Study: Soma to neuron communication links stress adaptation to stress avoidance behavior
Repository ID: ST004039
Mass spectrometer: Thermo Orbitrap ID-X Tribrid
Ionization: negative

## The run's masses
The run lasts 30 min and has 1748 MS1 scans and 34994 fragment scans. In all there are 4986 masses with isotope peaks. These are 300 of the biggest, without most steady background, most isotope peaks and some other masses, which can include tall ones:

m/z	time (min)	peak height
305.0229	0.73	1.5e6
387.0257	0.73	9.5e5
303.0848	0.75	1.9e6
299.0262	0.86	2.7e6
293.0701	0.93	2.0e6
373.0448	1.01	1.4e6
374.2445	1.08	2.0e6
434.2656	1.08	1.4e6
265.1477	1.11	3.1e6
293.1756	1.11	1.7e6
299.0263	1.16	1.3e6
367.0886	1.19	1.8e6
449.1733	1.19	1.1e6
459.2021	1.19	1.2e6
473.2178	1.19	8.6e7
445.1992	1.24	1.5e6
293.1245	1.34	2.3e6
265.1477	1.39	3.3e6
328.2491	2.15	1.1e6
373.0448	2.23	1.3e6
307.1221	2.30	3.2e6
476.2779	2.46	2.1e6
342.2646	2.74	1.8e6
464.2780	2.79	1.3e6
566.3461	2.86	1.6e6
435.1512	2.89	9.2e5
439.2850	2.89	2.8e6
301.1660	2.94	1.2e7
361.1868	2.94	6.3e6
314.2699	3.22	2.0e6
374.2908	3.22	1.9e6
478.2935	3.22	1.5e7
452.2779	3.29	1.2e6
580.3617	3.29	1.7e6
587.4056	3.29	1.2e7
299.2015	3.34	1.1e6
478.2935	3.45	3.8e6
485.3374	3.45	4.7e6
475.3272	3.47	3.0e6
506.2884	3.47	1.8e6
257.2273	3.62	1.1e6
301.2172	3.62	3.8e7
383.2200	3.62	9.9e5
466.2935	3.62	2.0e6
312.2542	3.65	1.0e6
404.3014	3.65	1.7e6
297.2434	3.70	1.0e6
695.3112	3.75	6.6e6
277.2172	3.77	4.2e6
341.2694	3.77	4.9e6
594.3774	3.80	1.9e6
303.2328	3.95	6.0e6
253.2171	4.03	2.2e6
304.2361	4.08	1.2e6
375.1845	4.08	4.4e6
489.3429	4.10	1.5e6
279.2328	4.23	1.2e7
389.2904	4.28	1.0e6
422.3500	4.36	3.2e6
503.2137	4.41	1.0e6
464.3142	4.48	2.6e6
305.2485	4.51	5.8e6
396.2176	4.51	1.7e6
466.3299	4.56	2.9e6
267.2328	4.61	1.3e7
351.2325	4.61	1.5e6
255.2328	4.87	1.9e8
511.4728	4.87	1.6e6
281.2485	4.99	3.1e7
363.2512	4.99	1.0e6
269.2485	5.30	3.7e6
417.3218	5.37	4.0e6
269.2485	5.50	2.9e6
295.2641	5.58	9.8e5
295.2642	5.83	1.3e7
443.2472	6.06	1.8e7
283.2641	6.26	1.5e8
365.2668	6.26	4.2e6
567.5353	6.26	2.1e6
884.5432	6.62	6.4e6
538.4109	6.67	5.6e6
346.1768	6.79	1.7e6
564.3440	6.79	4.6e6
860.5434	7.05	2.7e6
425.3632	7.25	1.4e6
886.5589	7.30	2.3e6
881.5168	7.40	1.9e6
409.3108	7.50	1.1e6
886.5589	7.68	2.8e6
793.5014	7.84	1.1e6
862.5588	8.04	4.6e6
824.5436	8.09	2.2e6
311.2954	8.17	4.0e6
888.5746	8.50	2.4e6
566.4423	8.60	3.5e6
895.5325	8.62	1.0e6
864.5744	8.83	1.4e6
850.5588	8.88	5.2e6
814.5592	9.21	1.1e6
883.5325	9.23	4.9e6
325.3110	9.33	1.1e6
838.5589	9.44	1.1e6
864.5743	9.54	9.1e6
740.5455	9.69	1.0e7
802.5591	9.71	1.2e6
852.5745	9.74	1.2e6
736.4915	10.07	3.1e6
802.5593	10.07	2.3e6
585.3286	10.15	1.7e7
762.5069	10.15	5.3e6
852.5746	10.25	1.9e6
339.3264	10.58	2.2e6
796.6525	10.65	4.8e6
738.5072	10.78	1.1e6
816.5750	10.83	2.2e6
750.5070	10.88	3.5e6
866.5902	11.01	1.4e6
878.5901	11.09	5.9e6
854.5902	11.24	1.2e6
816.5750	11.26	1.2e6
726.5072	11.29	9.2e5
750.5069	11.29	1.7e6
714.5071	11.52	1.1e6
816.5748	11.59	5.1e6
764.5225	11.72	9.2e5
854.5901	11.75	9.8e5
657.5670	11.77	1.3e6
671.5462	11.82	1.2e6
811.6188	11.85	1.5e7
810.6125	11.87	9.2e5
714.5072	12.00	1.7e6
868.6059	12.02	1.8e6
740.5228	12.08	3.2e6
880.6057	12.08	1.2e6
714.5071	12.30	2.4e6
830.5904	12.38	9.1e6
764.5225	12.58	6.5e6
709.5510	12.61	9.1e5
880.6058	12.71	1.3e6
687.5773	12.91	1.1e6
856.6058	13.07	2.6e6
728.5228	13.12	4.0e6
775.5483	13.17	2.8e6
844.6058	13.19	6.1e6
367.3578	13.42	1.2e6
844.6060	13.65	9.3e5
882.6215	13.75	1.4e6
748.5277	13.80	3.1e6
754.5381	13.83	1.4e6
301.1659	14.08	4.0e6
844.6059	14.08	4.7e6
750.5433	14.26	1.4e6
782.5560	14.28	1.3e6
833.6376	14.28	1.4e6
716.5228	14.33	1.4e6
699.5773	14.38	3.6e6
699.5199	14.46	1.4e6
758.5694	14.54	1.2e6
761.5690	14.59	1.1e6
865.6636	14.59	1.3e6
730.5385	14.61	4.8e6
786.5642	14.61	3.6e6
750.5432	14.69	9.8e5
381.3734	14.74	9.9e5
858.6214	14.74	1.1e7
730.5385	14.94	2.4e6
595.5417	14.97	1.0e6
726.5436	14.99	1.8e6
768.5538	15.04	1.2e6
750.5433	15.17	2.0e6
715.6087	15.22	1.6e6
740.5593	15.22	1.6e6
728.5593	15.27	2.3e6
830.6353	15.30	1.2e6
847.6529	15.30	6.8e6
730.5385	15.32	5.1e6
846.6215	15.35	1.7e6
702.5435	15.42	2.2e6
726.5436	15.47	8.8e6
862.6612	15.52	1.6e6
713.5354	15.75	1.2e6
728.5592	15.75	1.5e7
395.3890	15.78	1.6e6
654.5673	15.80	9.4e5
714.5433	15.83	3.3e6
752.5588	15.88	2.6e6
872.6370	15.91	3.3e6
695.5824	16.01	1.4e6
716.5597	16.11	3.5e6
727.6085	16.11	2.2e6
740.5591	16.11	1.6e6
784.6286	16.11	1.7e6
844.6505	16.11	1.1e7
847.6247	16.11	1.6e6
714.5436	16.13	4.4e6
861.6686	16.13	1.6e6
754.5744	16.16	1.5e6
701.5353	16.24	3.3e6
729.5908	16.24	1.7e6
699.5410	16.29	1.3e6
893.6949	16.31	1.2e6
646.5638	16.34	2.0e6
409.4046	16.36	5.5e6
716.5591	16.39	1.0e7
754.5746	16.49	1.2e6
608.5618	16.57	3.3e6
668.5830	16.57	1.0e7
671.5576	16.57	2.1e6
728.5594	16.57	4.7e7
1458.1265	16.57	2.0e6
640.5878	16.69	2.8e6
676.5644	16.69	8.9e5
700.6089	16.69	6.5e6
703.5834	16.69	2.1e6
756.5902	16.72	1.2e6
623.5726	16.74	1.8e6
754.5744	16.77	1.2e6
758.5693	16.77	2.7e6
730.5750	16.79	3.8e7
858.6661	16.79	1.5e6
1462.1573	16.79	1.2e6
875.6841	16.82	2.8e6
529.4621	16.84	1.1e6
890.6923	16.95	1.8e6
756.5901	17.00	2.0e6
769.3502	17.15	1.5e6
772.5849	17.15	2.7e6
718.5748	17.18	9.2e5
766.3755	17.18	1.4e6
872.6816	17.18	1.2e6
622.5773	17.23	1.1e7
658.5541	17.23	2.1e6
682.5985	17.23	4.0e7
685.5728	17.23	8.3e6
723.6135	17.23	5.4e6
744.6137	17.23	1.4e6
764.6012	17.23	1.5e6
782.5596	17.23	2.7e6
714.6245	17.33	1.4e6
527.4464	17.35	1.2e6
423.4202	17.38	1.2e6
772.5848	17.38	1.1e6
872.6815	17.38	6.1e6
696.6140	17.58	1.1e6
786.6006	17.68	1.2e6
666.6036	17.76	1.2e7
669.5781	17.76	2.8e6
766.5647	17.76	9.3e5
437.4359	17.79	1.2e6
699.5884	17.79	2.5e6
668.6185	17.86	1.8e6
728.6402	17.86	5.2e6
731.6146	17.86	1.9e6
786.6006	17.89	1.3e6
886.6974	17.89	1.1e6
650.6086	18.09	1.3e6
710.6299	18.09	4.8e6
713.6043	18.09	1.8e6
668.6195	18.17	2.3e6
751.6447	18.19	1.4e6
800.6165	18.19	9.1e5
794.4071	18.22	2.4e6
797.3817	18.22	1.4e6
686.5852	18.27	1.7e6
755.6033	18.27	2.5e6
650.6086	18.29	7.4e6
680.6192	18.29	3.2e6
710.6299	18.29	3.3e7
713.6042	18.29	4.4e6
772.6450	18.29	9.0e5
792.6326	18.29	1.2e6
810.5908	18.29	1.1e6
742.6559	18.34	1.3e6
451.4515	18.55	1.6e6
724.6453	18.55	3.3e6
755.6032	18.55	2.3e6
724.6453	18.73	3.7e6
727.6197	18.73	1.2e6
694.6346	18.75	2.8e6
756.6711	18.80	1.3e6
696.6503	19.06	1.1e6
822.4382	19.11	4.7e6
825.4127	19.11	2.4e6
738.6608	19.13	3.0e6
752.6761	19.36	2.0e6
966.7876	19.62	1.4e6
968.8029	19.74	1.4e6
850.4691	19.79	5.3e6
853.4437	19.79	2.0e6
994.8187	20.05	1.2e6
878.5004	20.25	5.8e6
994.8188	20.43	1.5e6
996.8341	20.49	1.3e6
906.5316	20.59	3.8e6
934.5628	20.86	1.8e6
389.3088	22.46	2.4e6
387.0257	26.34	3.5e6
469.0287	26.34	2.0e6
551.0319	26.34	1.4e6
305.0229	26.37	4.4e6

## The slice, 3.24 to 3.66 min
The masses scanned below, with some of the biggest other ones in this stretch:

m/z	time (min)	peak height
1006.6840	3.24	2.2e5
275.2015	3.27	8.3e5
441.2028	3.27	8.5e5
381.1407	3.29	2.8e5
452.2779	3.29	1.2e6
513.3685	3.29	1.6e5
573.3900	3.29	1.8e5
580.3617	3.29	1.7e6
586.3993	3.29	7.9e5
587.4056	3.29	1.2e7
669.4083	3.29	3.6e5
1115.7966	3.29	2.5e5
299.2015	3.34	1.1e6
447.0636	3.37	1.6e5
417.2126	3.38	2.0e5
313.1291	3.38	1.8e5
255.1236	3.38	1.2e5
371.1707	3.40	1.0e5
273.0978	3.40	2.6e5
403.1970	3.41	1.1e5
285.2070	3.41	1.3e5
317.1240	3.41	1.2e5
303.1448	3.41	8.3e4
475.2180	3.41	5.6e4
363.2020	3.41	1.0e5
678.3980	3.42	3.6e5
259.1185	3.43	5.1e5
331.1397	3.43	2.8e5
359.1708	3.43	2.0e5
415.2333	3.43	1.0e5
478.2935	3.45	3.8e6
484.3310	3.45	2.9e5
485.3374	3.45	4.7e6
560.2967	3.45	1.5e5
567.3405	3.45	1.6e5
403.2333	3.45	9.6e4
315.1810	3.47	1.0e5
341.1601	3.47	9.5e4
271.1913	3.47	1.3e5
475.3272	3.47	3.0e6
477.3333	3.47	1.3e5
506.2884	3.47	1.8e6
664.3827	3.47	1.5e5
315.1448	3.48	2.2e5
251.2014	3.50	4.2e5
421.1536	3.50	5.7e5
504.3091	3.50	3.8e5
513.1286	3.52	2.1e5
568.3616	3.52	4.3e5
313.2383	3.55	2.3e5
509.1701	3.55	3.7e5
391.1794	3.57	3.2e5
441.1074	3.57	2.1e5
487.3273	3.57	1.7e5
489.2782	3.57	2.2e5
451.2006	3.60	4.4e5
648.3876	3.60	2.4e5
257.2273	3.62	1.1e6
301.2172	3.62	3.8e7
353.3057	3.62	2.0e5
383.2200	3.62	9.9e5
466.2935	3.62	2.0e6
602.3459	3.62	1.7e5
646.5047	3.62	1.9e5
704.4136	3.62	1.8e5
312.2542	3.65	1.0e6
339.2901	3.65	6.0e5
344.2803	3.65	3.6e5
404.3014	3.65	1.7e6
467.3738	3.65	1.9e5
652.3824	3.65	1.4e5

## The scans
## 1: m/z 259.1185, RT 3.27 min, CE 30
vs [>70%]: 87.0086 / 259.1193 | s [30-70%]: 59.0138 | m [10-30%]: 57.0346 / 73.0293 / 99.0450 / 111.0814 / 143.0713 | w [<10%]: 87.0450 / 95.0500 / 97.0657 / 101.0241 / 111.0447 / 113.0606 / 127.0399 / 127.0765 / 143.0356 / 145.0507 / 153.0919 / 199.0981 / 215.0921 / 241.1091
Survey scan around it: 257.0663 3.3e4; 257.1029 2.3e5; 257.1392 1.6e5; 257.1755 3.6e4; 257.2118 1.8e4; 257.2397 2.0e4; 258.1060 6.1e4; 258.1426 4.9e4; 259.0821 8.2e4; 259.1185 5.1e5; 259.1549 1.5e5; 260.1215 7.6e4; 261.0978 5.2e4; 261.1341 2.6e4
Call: Ion formula C12H19O6-; adduct and structure open. Estimated probability 1.00.
Assigned peaks: 57.0346: C3H5O-; 59.0138: C2H3O2-; 73.0293: C3H5O2-; 87.0086: C3H3O3-; 87.0450: C4H7O2-; 95.0500: C6H7O-; 97.0657: C6H9O-; 99.0450: C5H7O2-; 101.0241: C4H5O3-; 111.0447: C6H7O2-; 111.0814: C7H11O-; 113.0606: C6H9O2-; 127.0399: C6H7O3-; 127.0765: C7H11O2-; 143.0713: C7H11O3-; 145.0507: C6H9O4-; 153.0919: C9H13O2-; 199.0981: C10H15O4- (C2H4O2 lost); 215.0921: C10H15O5- (C2H4O lost); 241.1091: C12H17O5- (H2O lost); 259.1193: C12H19O6- precursor

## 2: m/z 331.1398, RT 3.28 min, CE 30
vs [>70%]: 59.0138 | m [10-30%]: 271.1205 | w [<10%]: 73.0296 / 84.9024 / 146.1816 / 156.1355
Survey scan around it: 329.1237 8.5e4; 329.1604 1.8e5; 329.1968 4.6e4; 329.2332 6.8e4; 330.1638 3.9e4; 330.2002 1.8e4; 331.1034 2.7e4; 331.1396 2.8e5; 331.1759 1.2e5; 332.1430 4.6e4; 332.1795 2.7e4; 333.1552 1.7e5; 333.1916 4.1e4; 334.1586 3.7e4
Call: Ion formula C15H23O8-; adduct and structure open. Estimated probability 0.99.
Assigned peaks: 59.0138: C2H3O2-; 73.0296: C3H5O2-

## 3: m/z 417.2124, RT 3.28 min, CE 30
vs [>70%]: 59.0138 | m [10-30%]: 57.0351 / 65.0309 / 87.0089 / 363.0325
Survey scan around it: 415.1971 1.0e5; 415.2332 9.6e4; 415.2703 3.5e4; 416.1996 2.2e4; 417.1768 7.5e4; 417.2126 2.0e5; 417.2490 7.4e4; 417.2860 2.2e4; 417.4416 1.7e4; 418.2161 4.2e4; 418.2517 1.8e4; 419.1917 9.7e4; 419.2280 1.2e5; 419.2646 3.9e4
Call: Ion formula C20H33O9-; adduct and structure open. Estimated probability 0.93.
Assigned peaks: 57.0351: C3H5O-; 59.0138: C2H3O2-; 87.0089: C3H3O3-

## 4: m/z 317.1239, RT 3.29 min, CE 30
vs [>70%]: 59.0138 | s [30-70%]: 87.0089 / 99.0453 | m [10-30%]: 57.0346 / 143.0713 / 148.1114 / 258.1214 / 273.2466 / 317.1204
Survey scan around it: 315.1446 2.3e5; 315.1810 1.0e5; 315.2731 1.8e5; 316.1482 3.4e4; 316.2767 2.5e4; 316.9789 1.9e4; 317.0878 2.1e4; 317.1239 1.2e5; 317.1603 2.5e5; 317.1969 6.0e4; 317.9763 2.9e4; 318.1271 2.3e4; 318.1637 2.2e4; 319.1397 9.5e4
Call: Ion formula C14H21O8-; adduct and structure open. Estimated probability 0.95.
Assigned peaks: 57.0346: C3H5O-; 59.0138: C2H3O2-; 87.0089: C3H3O3-; 99.0453: C5H7O2-; 143.0713: C7H11O3-; 317.1204: C14H21O8- precursor

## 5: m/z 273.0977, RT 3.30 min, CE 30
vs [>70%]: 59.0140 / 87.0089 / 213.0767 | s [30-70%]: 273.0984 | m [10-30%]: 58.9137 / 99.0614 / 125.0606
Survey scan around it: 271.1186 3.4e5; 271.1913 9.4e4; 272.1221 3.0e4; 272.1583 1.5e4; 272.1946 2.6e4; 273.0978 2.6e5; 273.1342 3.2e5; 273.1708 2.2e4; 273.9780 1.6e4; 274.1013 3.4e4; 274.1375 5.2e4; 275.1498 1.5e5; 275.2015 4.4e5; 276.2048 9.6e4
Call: Ion formula C12H17O7-; adduct and structure open. Estimated probability 0.99.
Assigned peaks: 59.0140: C2H3O2-; 87.0089: C3H3O3-; 125.0606: C7H9O2-; 213.0767: C10H13O5- (C2H4O2 lost); 273.0984: C12H17O7- precursor

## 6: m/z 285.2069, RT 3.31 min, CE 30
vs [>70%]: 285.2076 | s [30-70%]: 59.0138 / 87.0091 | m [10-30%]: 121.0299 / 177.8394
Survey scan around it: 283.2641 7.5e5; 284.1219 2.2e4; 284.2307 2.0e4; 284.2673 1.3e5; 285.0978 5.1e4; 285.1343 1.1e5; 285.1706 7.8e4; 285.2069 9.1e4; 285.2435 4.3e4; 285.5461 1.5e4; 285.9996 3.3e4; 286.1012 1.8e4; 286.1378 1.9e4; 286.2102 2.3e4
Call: Ion formula C16H29O4-; adduct and structure open. Estimated probability 0.95.
Assigned peaks: 59.0138: C2H3O2-; 87.0091: C3H3O3-; 121.0299: C7H5O2-; 285.2076: C16H29O4- precursor

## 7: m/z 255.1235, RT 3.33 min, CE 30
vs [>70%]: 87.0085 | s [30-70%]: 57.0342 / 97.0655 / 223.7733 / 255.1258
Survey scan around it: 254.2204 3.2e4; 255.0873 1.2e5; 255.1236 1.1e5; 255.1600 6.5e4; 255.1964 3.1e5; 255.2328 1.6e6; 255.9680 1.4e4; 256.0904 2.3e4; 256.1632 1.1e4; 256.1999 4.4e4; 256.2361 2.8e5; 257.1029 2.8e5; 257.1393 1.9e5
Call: Ion formula C13H19O5-; adduct and structure open. Estimated probability 0.98.
Assigned peaks: 57.0342: C3H5O-; 87.0085: C3H3O3-; 97.0655: C6H9O-; 255.1258: C13H19O5- precursor

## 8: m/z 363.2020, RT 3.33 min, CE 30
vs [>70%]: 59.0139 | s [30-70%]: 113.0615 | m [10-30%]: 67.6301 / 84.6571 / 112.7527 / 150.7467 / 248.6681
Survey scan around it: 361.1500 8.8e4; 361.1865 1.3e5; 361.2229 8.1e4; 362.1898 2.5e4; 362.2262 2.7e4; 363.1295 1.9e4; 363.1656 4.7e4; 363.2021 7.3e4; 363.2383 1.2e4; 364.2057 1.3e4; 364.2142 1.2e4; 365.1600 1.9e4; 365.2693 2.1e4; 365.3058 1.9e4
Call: Ion formula C17H31O8-; adduct and structure open. Estimated probability 0.97. The spectrum may be mixed.
Assigned peaks: 59.0139: C2H3O2-; 113.0615: C6H9O2-

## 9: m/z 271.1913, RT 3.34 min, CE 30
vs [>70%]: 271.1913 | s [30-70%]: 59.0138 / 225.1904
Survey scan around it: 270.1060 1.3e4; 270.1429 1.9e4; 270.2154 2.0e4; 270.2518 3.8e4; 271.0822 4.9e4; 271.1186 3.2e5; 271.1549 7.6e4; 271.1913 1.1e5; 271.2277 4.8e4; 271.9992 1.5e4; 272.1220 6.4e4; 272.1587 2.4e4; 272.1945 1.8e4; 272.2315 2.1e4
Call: Ion formula C15H27O4-; adduct and structure open. Estimated probability 0.93.
Assigned peaks: 59.0138: C2H3O2-; 271.1913: C15H27O4- precursor

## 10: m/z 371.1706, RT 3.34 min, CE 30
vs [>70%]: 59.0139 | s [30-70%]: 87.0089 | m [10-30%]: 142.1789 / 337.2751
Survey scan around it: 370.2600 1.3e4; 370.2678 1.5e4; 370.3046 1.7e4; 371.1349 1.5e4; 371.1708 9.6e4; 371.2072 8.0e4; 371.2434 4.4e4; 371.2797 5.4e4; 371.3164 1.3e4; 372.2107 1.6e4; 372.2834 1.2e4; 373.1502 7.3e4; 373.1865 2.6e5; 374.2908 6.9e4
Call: Ion formula C18H27O8-; adduct and structure open. Estimated probability 0.91.
Assigned peaks: 59.0139: C2H3O2-; 87.0089: C3H3O3-

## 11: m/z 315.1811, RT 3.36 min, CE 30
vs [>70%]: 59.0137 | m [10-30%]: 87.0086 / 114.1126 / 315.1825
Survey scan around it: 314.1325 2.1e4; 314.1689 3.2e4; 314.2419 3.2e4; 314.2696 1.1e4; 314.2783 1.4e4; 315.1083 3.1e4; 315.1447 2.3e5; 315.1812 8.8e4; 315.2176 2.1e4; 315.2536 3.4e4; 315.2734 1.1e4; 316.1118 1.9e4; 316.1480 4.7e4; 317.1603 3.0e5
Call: Ion formula C16H27O6-; adduct and structure open. Estimated probability 0.91.
Assigned peaks: 59.0137: C2H3O2-; 87.0086: C3H3O3-; 315.1825: C16H27O6- precursor

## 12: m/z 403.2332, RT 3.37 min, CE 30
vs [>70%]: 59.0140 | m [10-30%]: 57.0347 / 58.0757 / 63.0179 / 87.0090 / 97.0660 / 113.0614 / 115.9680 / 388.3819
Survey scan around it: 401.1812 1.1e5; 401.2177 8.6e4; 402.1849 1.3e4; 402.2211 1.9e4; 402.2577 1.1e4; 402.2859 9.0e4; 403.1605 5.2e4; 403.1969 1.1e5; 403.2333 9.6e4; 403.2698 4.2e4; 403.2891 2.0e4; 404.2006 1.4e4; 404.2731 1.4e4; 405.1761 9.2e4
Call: Ion formula C20H35O8-; adduct and structure open. Estimated probability 0.99.
Assigned peaks: 57.0347: C3H5O-; 59.0140: C2H3O2-; 87.0090: C3H3O3-; 97.0660: C6H9O-; 113.0614: C6H9O2-

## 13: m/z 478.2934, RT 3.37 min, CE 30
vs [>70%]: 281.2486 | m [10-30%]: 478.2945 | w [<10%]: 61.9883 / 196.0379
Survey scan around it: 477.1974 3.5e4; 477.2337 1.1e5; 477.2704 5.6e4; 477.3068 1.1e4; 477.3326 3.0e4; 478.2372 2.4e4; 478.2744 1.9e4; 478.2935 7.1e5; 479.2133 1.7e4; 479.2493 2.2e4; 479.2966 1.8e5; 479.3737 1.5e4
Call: lysophosphatidylethanolamine; LPE 18:1; C23H46NO7P; [M-H]-.
Assigned peaks: 196.0379: C5H11NO5P-; 281.2486: C18H33O2-; 478.2945: C23H45NO7P- precursor

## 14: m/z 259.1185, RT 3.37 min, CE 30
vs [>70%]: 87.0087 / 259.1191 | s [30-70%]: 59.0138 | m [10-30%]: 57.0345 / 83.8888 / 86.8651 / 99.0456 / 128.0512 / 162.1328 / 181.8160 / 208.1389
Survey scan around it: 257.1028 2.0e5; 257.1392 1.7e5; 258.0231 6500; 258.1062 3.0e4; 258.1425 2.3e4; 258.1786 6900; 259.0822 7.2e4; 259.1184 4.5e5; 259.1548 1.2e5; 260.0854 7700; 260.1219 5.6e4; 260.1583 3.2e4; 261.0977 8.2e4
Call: Ion formula C12H19O6-; adduct and structure open. Estimated probability 0.99.
Assigned peaks: 57.0345: C3H5O-; 59.0138: C2H3O2-; 87.0087: C3H3O3-; 99.0456: C5H7O2-; 259.1191: C12H19O6- precursor

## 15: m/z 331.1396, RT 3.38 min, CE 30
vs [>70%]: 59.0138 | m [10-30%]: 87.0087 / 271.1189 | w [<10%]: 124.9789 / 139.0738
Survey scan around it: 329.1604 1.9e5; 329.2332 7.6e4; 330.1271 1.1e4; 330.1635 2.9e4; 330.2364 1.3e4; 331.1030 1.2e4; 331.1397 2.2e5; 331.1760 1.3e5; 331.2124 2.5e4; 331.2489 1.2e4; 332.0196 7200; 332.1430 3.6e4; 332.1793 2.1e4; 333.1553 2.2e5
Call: Ion formula C15H23O8-; adduct and structure open. Estimated probability 0.99.
Assigned peaks: 59.0138: C2H3O2-; 87.0087: C3H3O3-; 271.1189: C13H19O6- (C2H4O2 lost)

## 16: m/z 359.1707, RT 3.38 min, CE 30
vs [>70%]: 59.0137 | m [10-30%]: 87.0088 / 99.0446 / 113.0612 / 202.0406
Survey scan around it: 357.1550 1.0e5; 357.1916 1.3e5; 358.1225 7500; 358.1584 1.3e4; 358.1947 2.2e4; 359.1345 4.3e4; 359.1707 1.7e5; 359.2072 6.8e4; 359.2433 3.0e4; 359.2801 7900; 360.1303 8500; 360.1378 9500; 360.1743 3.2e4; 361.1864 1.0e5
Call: Ion formula C17H27O8-; adduct and structure open. Estimated probability 0.97.
Assigned peaks: 59.0137: C2H3O2-; 87.0088: C3H3O3-; 99.0446: C5H7O2-; 113.0612: C6H9O2-

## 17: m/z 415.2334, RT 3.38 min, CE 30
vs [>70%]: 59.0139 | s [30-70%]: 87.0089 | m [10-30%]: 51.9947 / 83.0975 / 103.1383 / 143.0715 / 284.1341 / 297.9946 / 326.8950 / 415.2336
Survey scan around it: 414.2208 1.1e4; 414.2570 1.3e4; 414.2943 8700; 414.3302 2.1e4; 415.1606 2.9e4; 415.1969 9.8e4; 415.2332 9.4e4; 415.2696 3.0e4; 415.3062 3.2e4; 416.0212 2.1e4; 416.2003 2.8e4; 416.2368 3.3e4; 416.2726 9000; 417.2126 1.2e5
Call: Ion formula C21H35O8-; adduct and structure open. Estimated probability 0.98.
Assigned peaks: 51.9947: C3O-•; 59.0139: C2H3O2-; 87.0089: C3H3O3-; 143.0715: C7H11O3-; 415.2336: C21H35O8- precursor

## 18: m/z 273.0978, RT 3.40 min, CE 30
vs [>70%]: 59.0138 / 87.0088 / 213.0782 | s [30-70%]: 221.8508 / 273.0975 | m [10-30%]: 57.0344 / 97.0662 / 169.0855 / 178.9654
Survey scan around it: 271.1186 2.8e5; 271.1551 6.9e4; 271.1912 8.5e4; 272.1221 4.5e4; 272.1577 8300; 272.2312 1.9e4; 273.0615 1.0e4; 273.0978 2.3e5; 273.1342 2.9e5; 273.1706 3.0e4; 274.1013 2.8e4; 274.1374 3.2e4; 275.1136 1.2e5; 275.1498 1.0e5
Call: Ion formula C12H17O7-; adduct and structure open. Estimated probability 0.99.
Assigned peaks: 57.0344: C3H5O-; 59.0138: C2H3O2-; 87.0088: C3H3O3-; 97.0662: C6H9O-; 273.0975: C12H17O7- precursor

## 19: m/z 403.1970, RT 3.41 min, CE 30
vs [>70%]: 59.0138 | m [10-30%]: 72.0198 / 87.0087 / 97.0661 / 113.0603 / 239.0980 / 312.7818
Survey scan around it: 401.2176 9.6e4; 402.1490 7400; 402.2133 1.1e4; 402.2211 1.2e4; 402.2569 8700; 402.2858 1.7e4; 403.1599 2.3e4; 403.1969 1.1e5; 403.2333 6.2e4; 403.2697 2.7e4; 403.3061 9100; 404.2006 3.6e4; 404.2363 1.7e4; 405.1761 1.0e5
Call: Ion formula C19H31O9-; adduct and structure open. Estimated probability 0.98.
Assigned peaks: 59.0138: C2H3O2-; 87.0087: C3H3O3-; 97.0661: C6H9O-; 113.0603: C6H9O2-

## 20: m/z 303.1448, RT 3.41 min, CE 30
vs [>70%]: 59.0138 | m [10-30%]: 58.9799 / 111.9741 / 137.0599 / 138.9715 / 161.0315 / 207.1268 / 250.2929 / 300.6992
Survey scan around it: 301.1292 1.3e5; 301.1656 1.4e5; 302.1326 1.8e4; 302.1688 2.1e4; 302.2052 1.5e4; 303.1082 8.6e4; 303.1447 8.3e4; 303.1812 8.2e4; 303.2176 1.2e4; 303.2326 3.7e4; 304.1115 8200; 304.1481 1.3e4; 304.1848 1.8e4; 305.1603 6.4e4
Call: Ion formula C14H23O7-; adduct and structure open. A better scan would help confirm this. The spectrum may be mixed.

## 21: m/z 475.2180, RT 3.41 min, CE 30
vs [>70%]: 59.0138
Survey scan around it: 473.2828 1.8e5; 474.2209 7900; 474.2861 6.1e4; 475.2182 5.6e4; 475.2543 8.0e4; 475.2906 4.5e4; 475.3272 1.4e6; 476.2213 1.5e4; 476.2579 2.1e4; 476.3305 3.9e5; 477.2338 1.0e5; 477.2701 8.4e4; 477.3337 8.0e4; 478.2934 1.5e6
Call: Ion formula C22H35O11-; adduct and structure open. Another ion of the same compound would help confirm this. Estimated probability 0.91.
Assigned peaks: 59.0138: C2H3O2-

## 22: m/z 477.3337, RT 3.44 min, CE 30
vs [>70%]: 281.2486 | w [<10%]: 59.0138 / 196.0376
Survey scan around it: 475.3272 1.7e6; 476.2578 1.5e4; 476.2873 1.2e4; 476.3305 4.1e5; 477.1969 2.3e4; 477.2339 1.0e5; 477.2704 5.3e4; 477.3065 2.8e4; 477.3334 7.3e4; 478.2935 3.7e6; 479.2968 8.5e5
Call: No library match. Ranked ion formulas (unconfirmed): C25H50O6P- 0.69; C27H45N2O5- 0.19. Top candidate: [M-H]- of C25H51O6P. If C25H50O6P-: assigned ions: 281.2486 C18H33O2-, 59.0138 C2H3O2-. The spectrum may be mixed.

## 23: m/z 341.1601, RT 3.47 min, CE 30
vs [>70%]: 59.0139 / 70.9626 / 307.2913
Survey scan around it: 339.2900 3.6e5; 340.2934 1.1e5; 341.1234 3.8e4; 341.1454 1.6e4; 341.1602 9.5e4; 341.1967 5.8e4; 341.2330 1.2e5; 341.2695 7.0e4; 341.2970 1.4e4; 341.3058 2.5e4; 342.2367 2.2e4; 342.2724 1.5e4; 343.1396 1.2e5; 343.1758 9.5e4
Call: Best ion formula, uncertain: C17H25O7-. The spectrum may be mixed.

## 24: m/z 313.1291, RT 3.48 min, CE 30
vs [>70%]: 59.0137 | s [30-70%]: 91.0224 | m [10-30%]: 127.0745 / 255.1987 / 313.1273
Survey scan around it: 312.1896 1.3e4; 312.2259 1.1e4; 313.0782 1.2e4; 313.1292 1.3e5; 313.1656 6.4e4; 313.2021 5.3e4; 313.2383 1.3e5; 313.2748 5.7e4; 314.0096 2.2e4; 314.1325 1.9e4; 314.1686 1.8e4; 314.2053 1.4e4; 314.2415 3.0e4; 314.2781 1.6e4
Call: Ion formula C15H21O7-; adduct and structure open. A better scan would help confirm this. Estimated probability 0.94. The spectrum may be mixed.
Assigned peaks: 59.0137: C2H3O2-; 313.1273: C15H21O7- precursor

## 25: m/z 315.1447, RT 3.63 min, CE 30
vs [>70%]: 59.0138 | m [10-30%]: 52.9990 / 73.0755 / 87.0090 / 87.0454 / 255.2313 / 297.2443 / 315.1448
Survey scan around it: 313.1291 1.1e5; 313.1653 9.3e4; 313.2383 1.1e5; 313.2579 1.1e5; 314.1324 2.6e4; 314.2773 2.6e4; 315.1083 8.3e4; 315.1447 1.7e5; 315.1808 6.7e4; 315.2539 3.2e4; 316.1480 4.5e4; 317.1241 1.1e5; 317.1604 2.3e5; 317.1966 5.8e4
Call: Best ion formula, uncertain: C15H23O7-. A better scan would help confirm this. Estimated probability 0.80. The spectrum may be mixed.
Assigned peaks: 59.0138: C2H3O2-; 87.0090: C3H3O3-; 87.0454: C4H7O2-; 315.1448: C15H23O7- precursor

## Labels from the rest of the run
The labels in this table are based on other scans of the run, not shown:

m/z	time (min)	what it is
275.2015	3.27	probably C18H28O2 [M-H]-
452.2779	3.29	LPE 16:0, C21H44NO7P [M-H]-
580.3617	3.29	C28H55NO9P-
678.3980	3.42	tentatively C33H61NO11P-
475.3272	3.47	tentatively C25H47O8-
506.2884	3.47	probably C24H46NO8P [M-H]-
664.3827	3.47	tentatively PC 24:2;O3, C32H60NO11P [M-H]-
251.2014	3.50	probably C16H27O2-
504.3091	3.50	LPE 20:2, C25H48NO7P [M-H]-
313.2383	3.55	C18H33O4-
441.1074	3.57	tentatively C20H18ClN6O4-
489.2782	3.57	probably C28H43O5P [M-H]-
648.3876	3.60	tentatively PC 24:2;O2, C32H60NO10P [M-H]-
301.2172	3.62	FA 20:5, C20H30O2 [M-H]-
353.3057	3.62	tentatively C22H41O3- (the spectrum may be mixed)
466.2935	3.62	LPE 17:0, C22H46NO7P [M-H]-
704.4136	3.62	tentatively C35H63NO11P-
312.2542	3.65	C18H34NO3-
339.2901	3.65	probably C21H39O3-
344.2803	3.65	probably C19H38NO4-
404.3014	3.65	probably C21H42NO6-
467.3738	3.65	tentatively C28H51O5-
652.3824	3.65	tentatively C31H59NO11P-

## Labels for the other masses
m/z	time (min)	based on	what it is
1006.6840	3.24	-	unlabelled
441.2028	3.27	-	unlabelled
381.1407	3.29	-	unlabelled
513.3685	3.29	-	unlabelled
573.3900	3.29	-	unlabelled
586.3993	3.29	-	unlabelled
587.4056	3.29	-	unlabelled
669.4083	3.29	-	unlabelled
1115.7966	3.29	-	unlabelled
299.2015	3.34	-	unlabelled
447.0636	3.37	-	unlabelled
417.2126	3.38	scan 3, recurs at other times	C20H33O9- (perhaps background, or a peak's tail)
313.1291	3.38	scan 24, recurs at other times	probably C15H21O7- (the spectrum may be mixed) (perhaps background, or a peak's tail)
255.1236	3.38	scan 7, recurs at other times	C13H19O5- (perhaps background, or a peak's tail)
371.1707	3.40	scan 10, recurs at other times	C18H27O8- (perhaps background, or a peak's tail)
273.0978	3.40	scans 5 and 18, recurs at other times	C12H17O7- (perhaps background, or a peak's tail)
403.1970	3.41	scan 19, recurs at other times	C19H31O9- (perhaps background, or a peak's tail)
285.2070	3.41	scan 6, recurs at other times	C16H29O4- (perhaps background, or a peak's tail)
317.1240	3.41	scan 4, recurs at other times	C14H21O8- (perhaps background, or a peak's tail)
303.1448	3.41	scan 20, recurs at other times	probably C14H23O7- (the spectrum may be mixed) (perhaps background, or a peak's tail)
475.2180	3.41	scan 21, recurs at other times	probably C22H35O11- (perhaps background, or a peak's tail)
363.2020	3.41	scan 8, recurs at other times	C17H31O8- (the spectrum may be mixed) (perhaps background, or a peak's tail)
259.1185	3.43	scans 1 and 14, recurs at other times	C12H19O6- (perhaps background, or a peak's tail)
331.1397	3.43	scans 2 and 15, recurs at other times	C15H23O8- (perhaps background, or a peak's tail)
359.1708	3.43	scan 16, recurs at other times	C17H27O8- (perhaps background, or a peak's tail)
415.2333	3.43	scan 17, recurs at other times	C21H35O8- (perhaps background, or a peak's tail)
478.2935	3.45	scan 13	LPE 18:1, C23H46NO7P [M-H]-
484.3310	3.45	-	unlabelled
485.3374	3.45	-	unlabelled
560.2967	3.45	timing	probably [M-H+CH3COONa]- of the molecule that gives 478.2935 (LPE 18:1)
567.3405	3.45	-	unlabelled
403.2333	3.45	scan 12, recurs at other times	C20H35O8- (perhaps background, or a peak's tail)
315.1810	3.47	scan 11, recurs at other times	C16H27O6- (perhaps background, or a peak's tail)
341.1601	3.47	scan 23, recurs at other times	tentatively C17H25O7- (the spectrum may be mixed) (perhaps background, or a peak's tail)
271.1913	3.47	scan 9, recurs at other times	C15H27O4- (perhaps background, or a peak's tail)
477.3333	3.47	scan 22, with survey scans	probably an isotope peak of 475.3272
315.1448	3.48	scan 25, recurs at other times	tentatively C15H23O7- (the spectrum may be mixed) (perhaps background, or a peak's tail)
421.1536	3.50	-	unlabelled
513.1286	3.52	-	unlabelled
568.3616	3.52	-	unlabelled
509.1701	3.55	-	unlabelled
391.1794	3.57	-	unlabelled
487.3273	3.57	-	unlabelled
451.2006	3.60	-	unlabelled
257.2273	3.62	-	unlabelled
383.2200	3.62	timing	probably [M-H+CH3COONa]- of the molecule that gives 301.2172 (FA 20:5)
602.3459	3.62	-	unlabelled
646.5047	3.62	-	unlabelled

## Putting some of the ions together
- At 3.45 min, 2 masses probably come from one molecule, LPE 18:1 (C23H46NO7P): 478.2935 [M-H]- and 560.2967 [M-H+CH3COONa]-.
- At 3.62 min, 2 masses probably come from one molecule, FA 20:5 (C20H30O2): 301.2172 [M-H]- and 383.2200 [M-H+CH3COONa]-.